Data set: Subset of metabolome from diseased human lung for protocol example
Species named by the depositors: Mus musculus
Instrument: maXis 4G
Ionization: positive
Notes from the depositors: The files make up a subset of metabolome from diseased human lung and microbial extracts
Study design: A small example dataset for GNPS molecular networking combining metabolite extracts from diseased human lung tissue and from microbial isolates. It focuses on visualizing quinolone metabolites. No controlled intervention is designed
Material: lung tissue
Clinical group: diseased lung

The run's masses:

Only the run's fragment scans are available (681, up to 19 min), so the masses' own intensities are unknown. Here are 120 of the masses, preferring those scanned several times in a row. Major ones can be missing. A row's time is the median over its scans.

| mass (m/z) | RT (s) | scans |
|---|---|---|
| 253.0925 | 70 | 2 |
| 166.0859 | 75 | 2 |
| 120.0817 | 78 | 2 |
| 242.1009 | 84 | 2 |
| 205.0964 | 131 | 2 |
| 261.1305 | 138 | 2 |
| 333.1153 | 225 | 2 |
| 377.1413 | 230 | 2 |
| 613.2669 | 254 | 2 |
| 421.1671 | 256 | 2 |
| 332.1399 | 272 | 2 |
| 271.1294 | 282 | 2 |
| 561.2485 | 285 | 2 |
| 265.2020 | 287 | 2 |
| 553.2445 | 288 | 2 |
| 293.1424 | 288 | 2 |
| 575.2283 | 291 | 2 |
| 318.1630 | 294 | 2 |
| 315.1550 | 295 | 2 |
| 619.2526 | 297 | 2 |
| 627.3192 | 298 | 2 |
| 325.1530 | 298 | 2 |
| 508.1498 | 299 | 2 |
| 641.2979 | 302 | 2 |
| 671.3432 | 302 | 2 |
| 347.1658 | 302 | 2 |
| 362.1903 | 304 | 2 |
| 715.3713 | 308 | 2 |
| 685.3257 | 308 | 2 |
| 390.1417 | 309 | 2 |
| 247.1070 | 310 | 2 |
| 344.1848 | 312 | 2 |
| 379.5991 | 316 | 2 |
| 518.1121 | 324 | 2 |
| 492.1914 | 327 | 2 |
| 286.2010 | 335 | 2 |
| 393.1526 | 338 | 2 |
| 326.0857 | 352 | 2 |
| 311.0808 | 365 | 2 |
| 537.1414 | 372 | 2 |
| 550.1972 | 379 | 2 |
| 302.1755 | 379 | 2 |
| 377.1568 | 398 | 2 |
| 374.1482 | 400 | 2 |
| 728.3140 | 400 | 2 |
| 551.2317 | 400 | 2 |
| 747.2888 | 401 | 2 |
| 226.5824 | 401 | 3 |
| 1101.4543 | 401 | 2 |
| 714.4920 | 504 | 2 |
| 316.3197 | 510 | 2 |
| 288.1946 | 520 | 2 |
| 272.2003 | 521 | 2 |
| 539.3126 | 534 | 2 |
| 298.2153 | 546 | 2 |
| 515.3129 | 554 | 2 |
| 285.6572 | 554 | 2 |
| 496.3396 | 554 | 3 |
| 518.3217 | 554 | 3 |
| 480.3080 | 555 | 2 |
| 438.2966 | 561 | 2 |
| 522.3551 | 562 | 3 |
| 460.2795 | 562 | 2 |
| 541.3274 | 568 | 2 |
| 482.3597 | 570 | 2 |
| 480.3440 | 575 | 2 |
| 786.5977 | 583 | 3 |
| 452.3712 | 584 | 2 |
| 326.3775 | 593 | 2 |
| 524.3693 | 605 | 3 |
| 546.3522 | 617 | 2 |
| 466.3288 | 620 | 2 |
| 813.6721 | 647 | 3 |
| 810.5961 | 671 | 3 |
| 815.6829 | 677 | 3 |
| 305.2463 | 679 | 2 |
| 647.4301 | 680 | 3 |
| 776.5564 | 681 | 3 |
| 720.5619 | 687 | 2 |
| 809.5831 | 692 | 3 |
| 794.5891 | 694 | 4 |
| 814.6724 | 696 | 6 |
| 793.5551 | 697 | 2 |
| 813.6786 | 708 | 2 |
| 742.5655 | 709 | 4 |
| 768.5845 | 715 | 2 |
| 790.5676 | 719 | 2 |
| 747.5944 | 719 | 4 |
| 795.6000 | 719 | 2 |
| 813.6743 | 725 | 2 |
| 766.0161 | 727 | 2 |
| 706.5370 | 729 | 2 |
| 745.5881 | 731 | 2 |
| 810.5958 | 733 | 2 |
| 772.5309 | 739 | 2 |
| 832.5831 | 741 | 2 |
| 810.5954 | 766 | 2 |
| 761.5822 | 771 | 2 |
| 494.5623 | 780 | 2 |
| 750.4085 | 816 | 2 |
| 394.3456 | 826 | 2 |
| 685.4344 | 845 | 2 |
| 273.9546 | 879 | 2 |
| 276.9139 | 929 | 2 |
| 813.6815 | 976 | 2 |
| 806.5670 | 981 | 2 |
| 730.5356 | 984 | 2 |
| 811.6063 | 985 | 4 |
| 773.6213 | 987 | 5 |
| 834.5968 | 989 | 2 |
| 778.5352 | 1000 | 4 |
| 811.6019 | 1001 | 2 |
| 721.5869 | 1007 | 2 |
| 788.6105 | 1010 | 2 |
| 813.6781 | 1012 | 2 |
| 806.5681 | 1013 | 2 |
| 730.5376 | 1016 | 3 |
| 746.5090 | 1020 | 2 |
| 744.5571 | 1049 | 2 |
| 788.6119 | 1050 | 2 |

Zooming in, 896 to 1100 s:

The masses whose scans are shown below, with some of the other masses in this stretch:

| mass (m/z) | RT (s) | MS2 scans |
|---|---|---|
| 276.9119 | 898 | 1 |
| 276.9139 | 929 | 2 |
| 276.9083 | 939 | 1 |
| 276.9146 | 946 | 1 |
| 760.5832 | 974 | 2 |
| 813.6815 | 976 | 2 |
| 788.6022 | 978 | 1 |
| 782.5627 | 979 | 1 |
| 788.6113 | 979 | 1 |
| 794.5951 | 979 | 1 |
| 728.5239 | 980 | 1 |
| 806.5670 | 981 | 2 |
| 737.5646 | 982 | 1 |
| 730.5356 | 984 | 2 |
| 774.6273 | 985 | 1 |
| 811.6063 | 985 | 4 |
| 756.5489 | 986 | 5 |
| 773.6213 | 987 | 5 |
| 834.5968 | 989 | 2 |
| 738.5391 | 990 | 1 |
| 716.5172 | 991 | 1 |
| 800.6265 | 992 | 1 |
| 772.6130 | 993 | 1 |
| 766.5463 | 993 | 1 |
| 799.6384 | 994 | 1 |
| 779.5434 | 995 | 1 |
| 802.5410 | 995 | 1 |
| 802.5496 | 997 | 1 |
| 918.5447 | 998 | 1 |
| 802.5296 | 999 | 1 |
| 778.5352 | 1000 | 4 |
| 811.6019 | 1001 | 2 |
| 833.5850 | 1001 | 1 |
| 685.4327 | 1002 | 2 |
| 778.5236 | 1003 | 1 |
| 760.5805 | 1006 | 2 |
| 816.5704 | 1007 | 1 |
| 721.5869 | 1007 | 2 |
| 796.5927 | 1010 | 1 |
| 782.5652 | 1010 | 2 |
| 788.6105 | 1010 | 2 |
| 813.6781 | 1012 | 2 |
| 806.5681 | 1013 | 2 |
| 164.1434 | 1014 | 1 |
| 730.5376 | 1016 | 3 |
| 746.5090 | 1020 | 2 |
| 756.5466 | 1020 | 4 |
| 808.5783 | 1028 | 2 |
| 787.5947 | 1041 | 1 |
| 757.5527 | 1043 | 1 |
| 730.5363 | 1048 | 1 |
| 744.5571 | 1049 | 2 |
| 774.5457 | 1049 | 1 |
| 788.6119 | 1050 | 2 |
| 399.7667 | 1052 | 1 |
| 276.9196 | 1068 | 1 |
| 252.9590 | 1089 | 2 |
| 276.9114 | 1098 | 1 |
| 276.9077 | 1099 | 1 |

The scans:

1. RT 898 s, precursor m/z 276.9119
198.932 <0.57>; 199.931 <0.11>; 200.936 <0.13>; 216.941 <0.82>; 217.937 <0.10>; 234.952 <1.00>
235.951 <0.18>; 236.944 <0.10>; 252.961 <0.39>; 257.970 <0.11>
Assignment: Reads as inorganic or metal-containing ion. (p = 0.80)

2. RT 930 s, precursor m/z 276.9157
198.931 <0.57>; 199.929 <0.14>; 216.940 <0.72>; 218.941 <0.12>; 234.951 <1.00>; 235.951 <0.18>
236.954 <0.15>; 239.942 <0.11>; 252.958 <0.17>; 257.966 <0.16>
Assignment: Reads as inorganic or metal-containing ion. (p = 0.80)

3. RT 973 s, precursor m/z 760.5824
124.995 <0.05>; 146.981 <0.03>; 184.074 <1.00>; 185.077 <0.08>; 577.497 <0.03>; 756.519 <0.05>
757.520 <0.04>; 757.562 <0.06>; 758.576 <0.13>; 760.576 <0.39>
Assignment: C42H83NO8P+; most likely C42H82NO8P as [M+H]+. No structure assigned. (p = 0.94)

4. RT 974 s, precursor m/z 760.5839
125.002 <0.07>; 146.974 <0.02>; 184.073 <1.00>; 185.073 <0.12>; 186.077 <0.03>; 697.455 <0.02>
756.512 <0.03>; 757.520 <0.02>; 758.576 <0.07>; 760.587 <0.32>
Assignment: PC 34:1, C42H82NO8P, [M+H]+; phosphatidylcholine by its class-specific fragments.

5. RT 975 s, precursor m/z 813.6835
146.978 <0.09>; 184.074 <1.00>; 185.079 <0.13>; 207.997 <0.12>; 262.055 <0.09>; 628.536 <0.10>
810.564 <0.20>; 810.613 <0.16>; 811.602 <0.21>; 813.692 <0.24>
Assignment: C47H94N2O6P+; most likely C47H93N2O6P as [M+H]+. No structure assigned. (p = 0.85)

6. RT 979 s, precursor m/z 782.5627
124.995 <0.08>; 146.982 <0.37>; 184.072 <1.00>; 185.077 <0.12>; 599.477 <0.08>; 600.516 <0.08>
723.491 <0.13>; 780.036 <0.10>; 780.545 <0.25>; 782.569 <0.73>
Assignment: Losses from the precursor: C3H9N to 723.491. No formula scored well. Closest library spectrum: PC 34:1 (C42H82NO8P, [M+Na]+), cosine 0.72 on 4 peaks; too weak to name it.

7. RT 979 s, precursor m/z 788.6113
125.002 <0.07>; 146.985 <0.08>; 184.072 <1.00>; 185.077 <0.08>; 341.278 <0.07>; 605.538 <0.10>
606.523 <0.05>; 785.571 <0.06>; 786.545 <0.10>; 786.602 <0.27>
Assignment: Ion formula probably C44H87NO8P+. (p = 0.64).
Peaks: 146.985 C4H4O4P+

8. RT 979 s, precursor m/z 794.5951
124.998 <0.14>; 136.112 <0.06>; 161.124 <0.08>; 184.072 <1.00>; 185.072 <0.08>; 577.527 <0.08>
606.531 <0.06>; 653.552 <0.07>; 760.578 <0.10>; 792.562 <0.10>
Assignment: C46H85NO7P+; most likely C46H84NO7P as [M+H]+. No structure assigned. (p = 0.83).
Peaks: 577.527 C34H74O4P+; 136.112 C9H14N+; 124.998 C2H6O4P+

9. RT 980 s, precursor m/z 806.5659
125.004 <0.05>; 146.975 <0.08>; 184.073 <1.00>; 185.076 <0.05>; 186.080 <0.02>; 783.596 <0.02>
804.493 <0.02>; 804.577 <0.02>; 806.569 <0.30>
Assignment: Lipid: PC 38:6 (C46H80NO8P, [M+H]+). Sum composition; the individual chains are not resolved.

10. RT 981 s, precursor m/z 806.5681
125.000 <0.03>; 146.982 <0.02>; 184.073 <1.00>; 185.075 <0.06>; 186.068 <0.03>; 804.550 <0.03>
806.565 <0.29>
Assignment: C46H81NO8P+; most likely C46H80NO8P as [M+H]+. No structure assigned. (p = 0.94) Class: Glycerophospholipids.

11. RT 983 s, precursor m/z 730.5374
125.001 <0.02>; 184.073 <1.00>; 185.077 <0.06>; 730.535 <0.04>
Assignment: Fragments are those of a phosphatidylcholine. Mass fits PC 32:2, C40H76NO8P, as [M+H]+. Sum composition; the individual chains are not resolved.

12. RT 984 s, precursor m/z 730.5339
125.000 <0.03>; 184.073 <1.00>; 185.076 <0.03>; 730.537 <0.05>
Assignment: PC 32:2, C40H76NO8P, [M+H]+; phosphatidylcholine by its class-specific fragments. Only the total of carbons and double bonds is known.

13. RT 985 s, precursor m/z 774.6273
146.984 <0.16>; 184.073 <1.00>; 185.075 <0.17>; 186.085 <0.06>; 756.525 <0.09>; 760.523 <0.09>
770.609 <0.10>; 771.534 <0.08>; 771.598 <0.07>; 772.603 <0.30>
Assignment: C44H89NO7P+; most likely C44H88NO7P as [M+H]+. No structure assigned. (p = 0.91). Class: Glycerophospholipids.
Peaks: 146.984 C4H4O4P+

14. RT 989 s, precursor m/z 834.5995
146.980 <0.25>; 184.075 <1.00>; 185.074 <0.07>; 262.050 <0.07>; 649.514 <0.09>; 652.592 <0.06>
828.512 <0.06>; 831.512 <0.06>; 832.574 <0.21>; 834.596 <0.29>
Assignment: Lipid PC 40:6 (C48H84NO8P, [M+H]+); chains and positions are not fixed. (p = 0.92)

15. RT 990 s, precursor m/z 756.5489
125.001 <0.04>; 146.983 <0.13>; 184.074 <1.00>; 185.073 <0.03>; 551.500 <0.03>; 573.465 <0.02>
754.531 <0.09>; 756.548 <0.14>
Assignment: C42H79NO8P+; most likely C42H78NO8P as [M+H]+. No structure assigned. (p = 0.89). Class: Glycerophospholipids. This scan alone may not settle the call.
Peaks: 756.548 C42H79NO8P+ precursor; 146.983 C4H4O4P+

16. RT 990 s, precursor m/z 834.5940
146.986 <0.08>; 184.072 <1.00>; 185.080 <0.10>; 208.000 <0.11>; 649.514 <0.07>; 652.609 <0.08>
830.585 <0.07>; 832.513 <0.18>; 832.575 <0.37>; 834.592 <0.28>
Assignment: Likely the lipid PC 40:6 (C48H84NO8P, [M+H]+). (p = 0.80).
Peaks: 834.592 C48H85NO8P+ precursor; 208.000 C5H7NO6P+; 185.080 C9H13O4+

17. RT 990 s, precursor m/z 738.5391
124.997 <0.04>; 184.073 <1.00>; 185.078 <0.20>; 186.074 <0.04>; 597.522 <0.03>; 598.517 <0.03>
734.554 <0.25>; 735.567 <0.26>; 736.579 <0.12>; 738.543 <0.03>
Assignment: [M+H]+ of PC O-34:5, C42H76NO7P (rule-based lipid annotation). Only the total of carbons and double bonds is known.

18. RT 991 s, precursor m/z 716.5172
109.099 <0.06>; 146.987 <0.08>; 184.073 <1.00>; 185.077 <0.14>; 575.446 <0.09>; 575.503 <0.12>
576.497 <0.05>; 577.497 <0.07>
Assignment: The ion is C39H75NO8P+. (p = 1.00).
Peaks: 576.497 C36H66NO4+; 575.503 C37H67O4+

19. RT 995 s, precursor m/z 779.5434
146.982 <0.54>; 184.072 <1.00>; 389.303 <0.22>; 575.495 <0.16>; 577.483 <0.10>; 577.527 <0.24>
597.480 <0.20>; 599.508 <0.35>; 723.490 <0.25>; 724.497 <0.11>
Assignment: Tentatively the lipid PC 36:6 (C44H76NO8P, [M+H]+). What was isolated is the M+1 isotope of that ion. (p = 0.63)

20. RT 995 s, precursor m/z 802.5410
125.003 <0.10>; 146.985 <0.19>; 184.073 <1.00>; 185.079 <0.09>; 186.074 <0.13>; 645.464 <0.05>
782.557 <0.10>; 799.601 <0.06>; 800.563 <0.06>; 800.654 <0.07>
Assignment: Likely the lipid PC 38:8 (C46H76NO8P, [M+H]+). (p = 0.76).
Peaks: 645.464 C39H66O5P+; 186.074 C8H12NO4+; 146.985 C4H4O4P+

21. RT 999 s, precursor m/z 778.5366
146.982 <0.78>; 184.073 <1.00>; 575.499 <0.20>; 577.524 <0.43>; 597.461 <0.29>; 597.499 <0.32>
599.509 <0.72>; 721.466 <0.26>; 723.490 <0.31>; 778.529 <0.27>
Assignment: Likely the lipid PC 36:6 (C44H76NO8P, [M+H]+). (p = 0.76).
Peaks: 778.529 C44H77NO8P+ precursor; 723.490 C41H72O8P+; 577.524 C37H69O4+; 146.982 C4H4O4P+

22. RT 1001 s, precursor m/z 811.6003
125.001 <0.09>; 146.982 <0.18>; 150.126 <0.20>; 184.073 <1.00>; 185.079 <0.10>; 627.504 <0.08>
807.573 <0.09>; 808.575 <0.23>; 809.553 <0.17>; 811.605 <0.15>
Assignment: Ion formula probably C45H84N2O8P+. (p = 0.59).
Peaks: 811.605 C45H84N2O8P+ precursor; 185.079 C9H13O4+; 150.126 C10H16N+; 125.001 C2H6O4P+

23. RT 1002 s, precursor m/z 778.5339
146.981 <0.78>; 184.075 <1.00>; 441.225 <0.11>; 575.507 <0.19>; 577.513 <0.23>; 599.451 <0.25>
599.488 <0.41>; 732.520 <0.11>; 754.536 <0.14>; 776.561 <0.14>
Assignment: Likely the lipid PC 36:6 (C44H76NO8P, [M+H]+).

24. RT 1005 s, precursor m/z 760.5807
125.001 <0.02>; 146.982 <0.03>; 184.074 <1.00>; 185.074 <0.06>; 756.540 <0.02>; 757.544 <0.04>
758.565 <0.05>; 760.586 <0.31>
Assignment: C42H83NO8P+; most likely C42H82NO8P as [M+H]+. No structure assigned. (p = 0.96)

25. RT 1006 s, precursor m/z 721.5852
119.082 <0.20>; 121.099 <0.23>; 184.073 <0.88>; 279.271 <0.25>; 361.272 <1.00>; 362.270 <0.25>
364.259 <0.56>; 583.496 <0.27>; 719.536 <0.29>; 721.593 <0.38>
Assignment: No formula scored well. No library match.

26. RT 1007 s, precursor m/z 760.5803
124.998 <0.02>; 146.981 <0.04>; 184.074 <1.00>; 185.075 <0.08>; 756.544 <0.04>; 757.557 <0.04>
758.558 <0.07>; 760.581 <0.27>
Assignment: C42H83NO8P+; most likely C42H82NO8P as [M+H]+. No structure assigned. (p = 0.97)

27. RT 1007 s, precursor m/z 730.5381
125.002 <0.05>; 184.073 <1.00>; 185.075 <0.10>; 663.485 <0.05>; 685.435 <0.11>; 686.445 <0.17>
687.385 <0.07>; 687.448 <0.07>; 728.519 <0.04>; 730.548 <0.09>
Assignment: C40H77NO8P+; most likely C40H76NO8P as [M+H]+. No structure assigned. (p = 0.92)

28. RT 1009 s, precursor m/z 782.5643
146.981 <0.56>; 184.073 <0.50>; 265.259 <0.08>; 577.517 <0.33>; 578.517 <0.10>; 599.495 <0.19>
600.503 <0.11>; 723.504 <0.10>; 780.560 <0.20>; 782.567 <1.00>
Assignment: Ion formula probably C42H82NNaO8P+. (p = 0.80).
Peaks: 782.567 C42H82NNaO8P+ precursor; 146.981 C2H5NaO4P+

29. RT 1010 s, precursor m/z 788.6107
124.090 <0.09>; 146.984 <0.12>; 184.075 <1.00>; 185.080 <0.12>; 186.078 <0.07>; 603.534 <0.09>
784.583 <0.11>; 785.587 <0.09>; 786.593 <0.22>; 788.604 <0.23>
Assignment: Ion formula probably C44H87NO8P+. (p = 0.64). Class: Glycerophospholipids.
Peaks: 603.534 C39H71O4+; 146.984 C4H4O4P+

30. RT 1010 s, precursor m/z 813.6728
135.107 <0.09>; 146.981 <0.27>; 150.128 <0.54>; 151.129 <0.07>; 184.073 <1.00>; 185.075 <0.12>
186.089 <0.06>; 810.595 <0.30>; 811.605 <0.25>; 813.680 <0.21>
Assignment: Ion formula probably C47H94N2O6P+. This scan alone may not settle the call. (p = 0.71).
Peaks: 813.680 C47H94N2O6P+ precursor; 186.089 C5H17NO4P+; 150.128 C10H16N+

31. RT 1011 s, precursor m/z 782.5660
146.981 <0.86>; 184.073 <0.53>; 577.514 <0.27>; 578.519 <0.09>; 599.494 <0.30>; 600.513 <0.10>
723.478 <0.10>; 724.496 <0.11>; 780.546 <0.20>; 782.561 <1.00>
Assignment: Likely the lipid PC 34:1 (C42H82NO8P, [M+Na]+). This ion alone may not settle the call. (p = 0.82).
Peaks: 782.561 C42H82NNaO8P+ precursor; 724.496 C38H72NNaO8P+; 146.981 C2H5NaO4P+

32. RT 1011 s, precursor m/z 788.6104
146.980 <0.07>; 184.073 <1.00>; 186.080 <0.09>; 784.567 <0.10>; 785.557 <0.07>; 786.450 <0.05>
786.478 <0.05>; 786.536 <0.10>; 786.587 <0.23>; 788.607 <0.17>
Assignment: C44H87NO8P+; most likely C44H86NO8P as [M+H]+. No structure assigned. (p = 0.83)

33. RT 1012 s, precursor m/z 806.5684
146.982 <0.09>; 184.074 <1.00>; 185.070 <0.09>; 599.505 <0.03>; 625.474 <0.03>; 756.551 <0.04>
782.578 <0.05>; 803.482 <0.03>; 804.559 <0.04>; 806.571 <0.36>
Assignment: Likely the lipid PC 38:6 (C46H80NO8P, [M+H]+). (p = 0.78).
Peaks: 806.571 C46H81NO8P+ precursor; 146.982 C4H4O4P+

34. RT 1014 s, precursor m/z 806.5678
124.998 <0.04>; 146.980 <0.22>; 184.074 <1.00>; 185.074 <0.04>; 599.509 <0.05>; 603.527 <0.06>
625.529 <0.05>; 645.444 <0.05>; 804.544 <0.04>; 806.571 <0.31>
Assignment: Likely the lipid PC 38:6 (C46H80NO8P, [M+H]+). (p = 0.78).
Peaks: 806.571 C46H81NO8P+ precursor; 645.444 C35H66O8P+; 124.998 C2H6O4P+

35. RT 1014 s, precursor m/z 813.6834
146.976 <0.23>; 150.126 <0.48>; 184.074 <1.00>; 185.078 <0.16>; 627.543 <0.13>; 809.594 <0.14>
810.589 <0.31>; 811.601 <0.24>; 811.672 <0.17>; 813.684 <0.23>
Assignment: C47H94N2O6P+; most likely C47H93N2O6P as [M+H]+. No structure assigned.

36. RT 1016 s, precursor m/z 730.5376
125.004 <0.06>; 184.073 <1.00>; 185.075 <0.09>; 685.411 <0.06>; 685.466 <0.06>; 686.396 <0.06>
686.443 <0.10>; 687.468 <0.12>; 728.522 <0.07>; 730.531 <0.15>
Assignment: [M+H]+ of PC 32:2, C40H76NO8P (rule-based lipid annotation).

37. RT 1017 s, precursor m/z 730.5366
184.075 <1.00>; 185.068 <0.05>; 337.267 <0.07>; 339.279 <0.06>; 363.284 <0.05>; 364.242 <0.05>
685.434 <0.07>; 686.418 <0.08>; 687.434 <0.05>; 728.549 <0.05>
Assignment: PC 32:2, C40H76NO8P, [M+H]+; phosphatidylcholine by its class-specific fragments.

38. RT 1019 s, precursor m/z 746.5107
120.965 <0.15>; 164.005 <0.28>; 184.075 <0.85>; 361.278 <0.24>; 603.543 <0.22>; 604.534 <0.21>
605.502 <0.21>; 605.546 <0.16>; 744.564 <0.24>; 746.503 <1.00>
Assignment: Ion formula probably C43H73NO7P+. (p = 0.61).
Peaks: 746.503 C43H73NO7P+ precursor; 605.502 C38H70O3P+

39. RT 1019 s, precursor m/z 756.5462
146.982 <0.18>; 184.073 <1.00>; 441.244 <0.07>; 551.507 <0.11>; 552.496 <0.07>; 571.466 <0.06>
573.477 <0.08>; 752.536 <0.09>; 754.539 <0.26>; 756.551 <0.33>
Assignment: C42H79NO8P+; most likely C42H78NO8P as [M+H]+. No structure assigned. This scan alone may not settle the call. (p = 0.74).
Peaks: 756.551 C42H79NO8P+ precursor; 571.466 C37H63O4+; 551.507 C35H67O4+

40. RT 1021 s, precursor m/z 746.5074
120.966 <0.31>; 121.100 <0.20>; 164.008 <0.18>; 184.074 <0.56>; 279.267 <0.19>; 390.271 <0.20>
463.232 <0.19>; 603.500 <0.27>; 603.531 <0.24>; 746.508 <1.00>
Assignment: Precursor ion composition C43H73NO7P+; no structure assigned.
Peaks: 746.508 C43H73NO7P+ precursor; 279.267 C19H35O+; 121.100 C9H13+

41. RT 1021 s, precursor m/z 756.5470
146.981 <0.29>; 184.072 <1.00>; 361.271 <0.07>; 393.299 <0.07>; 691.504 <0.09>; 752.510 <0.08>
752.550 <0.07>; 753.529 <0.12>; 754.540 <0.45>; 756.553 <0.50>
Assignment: Ion formula probably C42H79NO8P+. (p = 0.58).
Peaks: 756.553 C42H79NO8P+ precursor; 691.504 C41H72O6P+; 393.299 C24H41O4+; 361.271 C23H37O3+

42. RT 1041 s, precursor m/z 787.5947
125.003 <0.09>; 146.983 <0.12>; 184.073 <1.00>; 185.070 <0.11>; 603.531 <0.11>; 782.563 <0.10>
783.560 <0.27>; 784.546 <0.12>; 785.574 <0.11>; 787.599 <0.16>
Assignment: C43H84N2O8P+; most likely C43H80NO8P as [M+NH4]+. No structure assigned. (p = 0.73).
Peaks: 787.599 C43H84N2O8P+ precursor; 146.983 C4H4O4P+

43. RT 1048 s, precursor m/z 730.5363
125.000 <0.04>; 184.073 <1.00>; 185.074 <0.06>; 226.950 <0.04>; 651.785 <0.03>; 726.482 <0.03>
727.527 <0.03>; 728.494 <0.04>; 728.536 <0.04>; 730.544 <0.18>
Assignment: Level 3: PC 32:2 | C40H76NO8P | [M+H]+. Sum composition; the individual chains are not resolved.
Peaks: 730.544 C40H77NO8P+ precursor; 125.000 C2H6O4P+

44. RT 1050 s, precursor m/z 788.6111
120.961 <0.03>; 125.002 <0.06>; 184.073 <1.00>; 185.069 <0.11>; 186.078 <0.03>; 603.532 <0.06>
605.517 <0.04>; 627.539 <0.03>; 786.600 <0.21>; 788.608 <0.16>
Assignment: [M+H]+ of PC 36:1, C44H86NO8P (rule-based lipid annotation). Sum composition; the individual chains are not resolved.
Peaks: 788.608 C44H87NO8P+ precursor; 605.517 C38H69O5+; 603.532 C39H71O4+

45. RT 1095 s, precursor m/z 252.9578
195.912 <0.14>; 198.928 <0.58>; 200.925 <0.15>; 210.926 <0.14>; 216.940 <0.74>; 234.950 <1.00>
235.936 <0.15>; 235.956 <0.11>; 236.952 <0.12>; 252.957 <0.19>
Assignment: Reads as inorganic or metal-containing ion. (p = 0.80)

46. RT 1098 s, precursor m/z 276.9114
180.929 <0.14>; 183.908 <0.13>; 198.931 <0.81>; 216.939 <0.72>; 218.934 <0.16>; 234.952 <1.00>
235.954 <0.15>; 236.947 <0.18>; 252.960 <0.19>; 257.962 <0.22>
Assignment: Reads as inorganic or metal-containing ion. (p = 0.80)

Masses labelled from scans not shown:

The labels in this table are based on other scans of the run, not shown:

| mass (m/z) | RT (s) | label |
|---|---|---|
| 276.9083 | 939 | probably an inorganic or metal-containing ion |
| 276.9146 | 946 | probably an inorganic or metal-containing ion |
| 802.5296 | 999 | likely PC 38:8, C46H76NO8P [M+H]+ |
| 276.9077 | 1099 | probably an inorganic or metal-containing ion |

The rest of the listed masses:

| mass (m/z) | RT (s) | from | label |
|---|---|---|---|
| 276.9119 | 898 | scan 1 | probably an inorganic or metal-containing ion |
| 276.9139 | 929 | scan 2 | probably an inorganic or metal-containing ion |
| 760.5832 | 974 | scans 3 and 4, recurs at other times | PC 34:1, C42H82NO8P [M+H]+ (perhaps background, or a peak's tail) |
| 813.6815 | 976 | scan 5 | probably C47H93N2O6P [M+H]+ |
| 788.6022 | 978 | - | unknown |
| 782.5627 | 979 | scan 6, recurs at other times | unknown (perhaps background, or a peak's tail) |
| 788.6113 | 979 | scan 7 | tentatively C44H87NO8P+ |
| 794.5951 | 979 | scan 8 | probably C46H84NO7P [M+H]+ |
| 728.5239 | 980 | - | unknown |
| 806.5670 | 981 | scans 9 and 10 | PC 38:6, C46H80NO8P [M+H]+ |
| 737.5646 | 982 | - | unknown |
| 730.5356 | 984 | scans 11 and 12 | PC 32:2, C40H76NO8P [M+H]+ |
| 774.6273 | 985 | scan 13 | probably C44H88NO7P [M+H]+ |
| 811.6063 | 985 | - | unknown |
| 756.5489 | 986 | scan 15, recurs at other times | probably C42H78NO8P [M+H]+ (perhaps background, or a peak's tail) |
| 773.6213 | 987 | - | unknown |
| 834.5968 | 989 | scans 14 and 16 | PC 40:6, C48H84NO8P [M+H]+ |
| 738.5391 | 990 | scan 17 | PC O-34:5, C42H76NO7P [M+H]+ |
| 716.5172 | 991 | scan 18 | C39H75NO8P+ |
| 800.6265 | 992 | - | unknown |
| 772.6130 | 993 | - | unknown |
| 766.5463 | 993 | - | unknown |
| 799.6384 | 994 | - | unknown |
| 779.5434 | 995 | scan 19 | perhaps an isotope peak of C44H77NO8P+ |
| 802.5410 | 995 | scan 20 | likely PC 38:8, C46H76NO8P [M+H]+ |
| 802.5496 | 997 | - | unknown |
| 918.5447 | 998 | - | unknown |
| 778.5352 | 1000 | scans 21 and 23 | likely PC 36:6, C44H76NO8P [M+H]+ |
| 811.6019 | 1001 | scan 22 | tentatively C45H84N2O8P+ |
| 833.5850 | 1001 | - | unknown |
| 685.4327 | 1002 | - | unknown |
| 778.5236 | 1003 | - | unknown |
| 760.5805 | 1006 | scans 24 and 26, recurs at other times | probably C42H82NO8P [M+H]+ (perhaps background, or a peak's tail) |
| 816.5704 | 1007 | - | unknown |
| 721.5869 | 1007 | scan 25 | unknown |
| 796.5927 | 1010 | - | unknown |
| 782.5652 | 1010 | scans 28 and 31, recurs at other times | likely PC 34:1, C42H82NO8P [M+Na]+ (perhaps background, or a peak's tail) |
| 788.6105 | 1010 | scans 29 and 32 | probably C44H86NO8P [M+H]+ |
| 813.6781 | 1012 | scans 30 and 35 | probably C47H93N2O6P [M+H]+ |
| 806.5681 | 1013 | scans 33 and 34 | likely PC 38:6, C46H80NO8P [M+H]+ |
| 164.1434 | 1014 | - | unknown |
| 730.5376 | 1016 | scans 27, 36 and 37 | PC 32:2, C40H76NO8P [M+H]+ |
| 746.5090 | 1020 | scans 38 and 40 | tentatively C43H73NO7P+ |
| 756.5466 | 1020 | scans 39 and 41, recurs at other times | probably C42H78NO8P [M+H]+ (perhaps background, or a peak's tail) |
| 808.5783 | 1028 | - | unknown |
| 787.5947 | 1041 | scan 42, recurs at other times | probably C43H80NO8P [M+NH4]+ (perhaps background, or a peak's tail) |
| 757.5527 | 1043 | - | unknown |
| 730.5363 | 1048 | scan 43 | PC 32:2, C40H76NO8P [M+H]+ |
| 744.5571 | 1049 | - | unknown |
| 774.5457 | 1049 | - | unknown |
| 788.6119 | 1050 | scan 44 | PC 36:1, C44H86NO8P [M+H]+ |
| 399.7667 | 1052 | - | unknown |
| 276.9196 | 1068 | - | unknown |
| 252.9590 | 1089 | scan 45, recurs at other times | probably an inorganic or metal-containing ion (perhaps background, or a peak's tail) |
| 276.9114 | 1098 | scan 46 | probably an inorganic or metal-containing ion |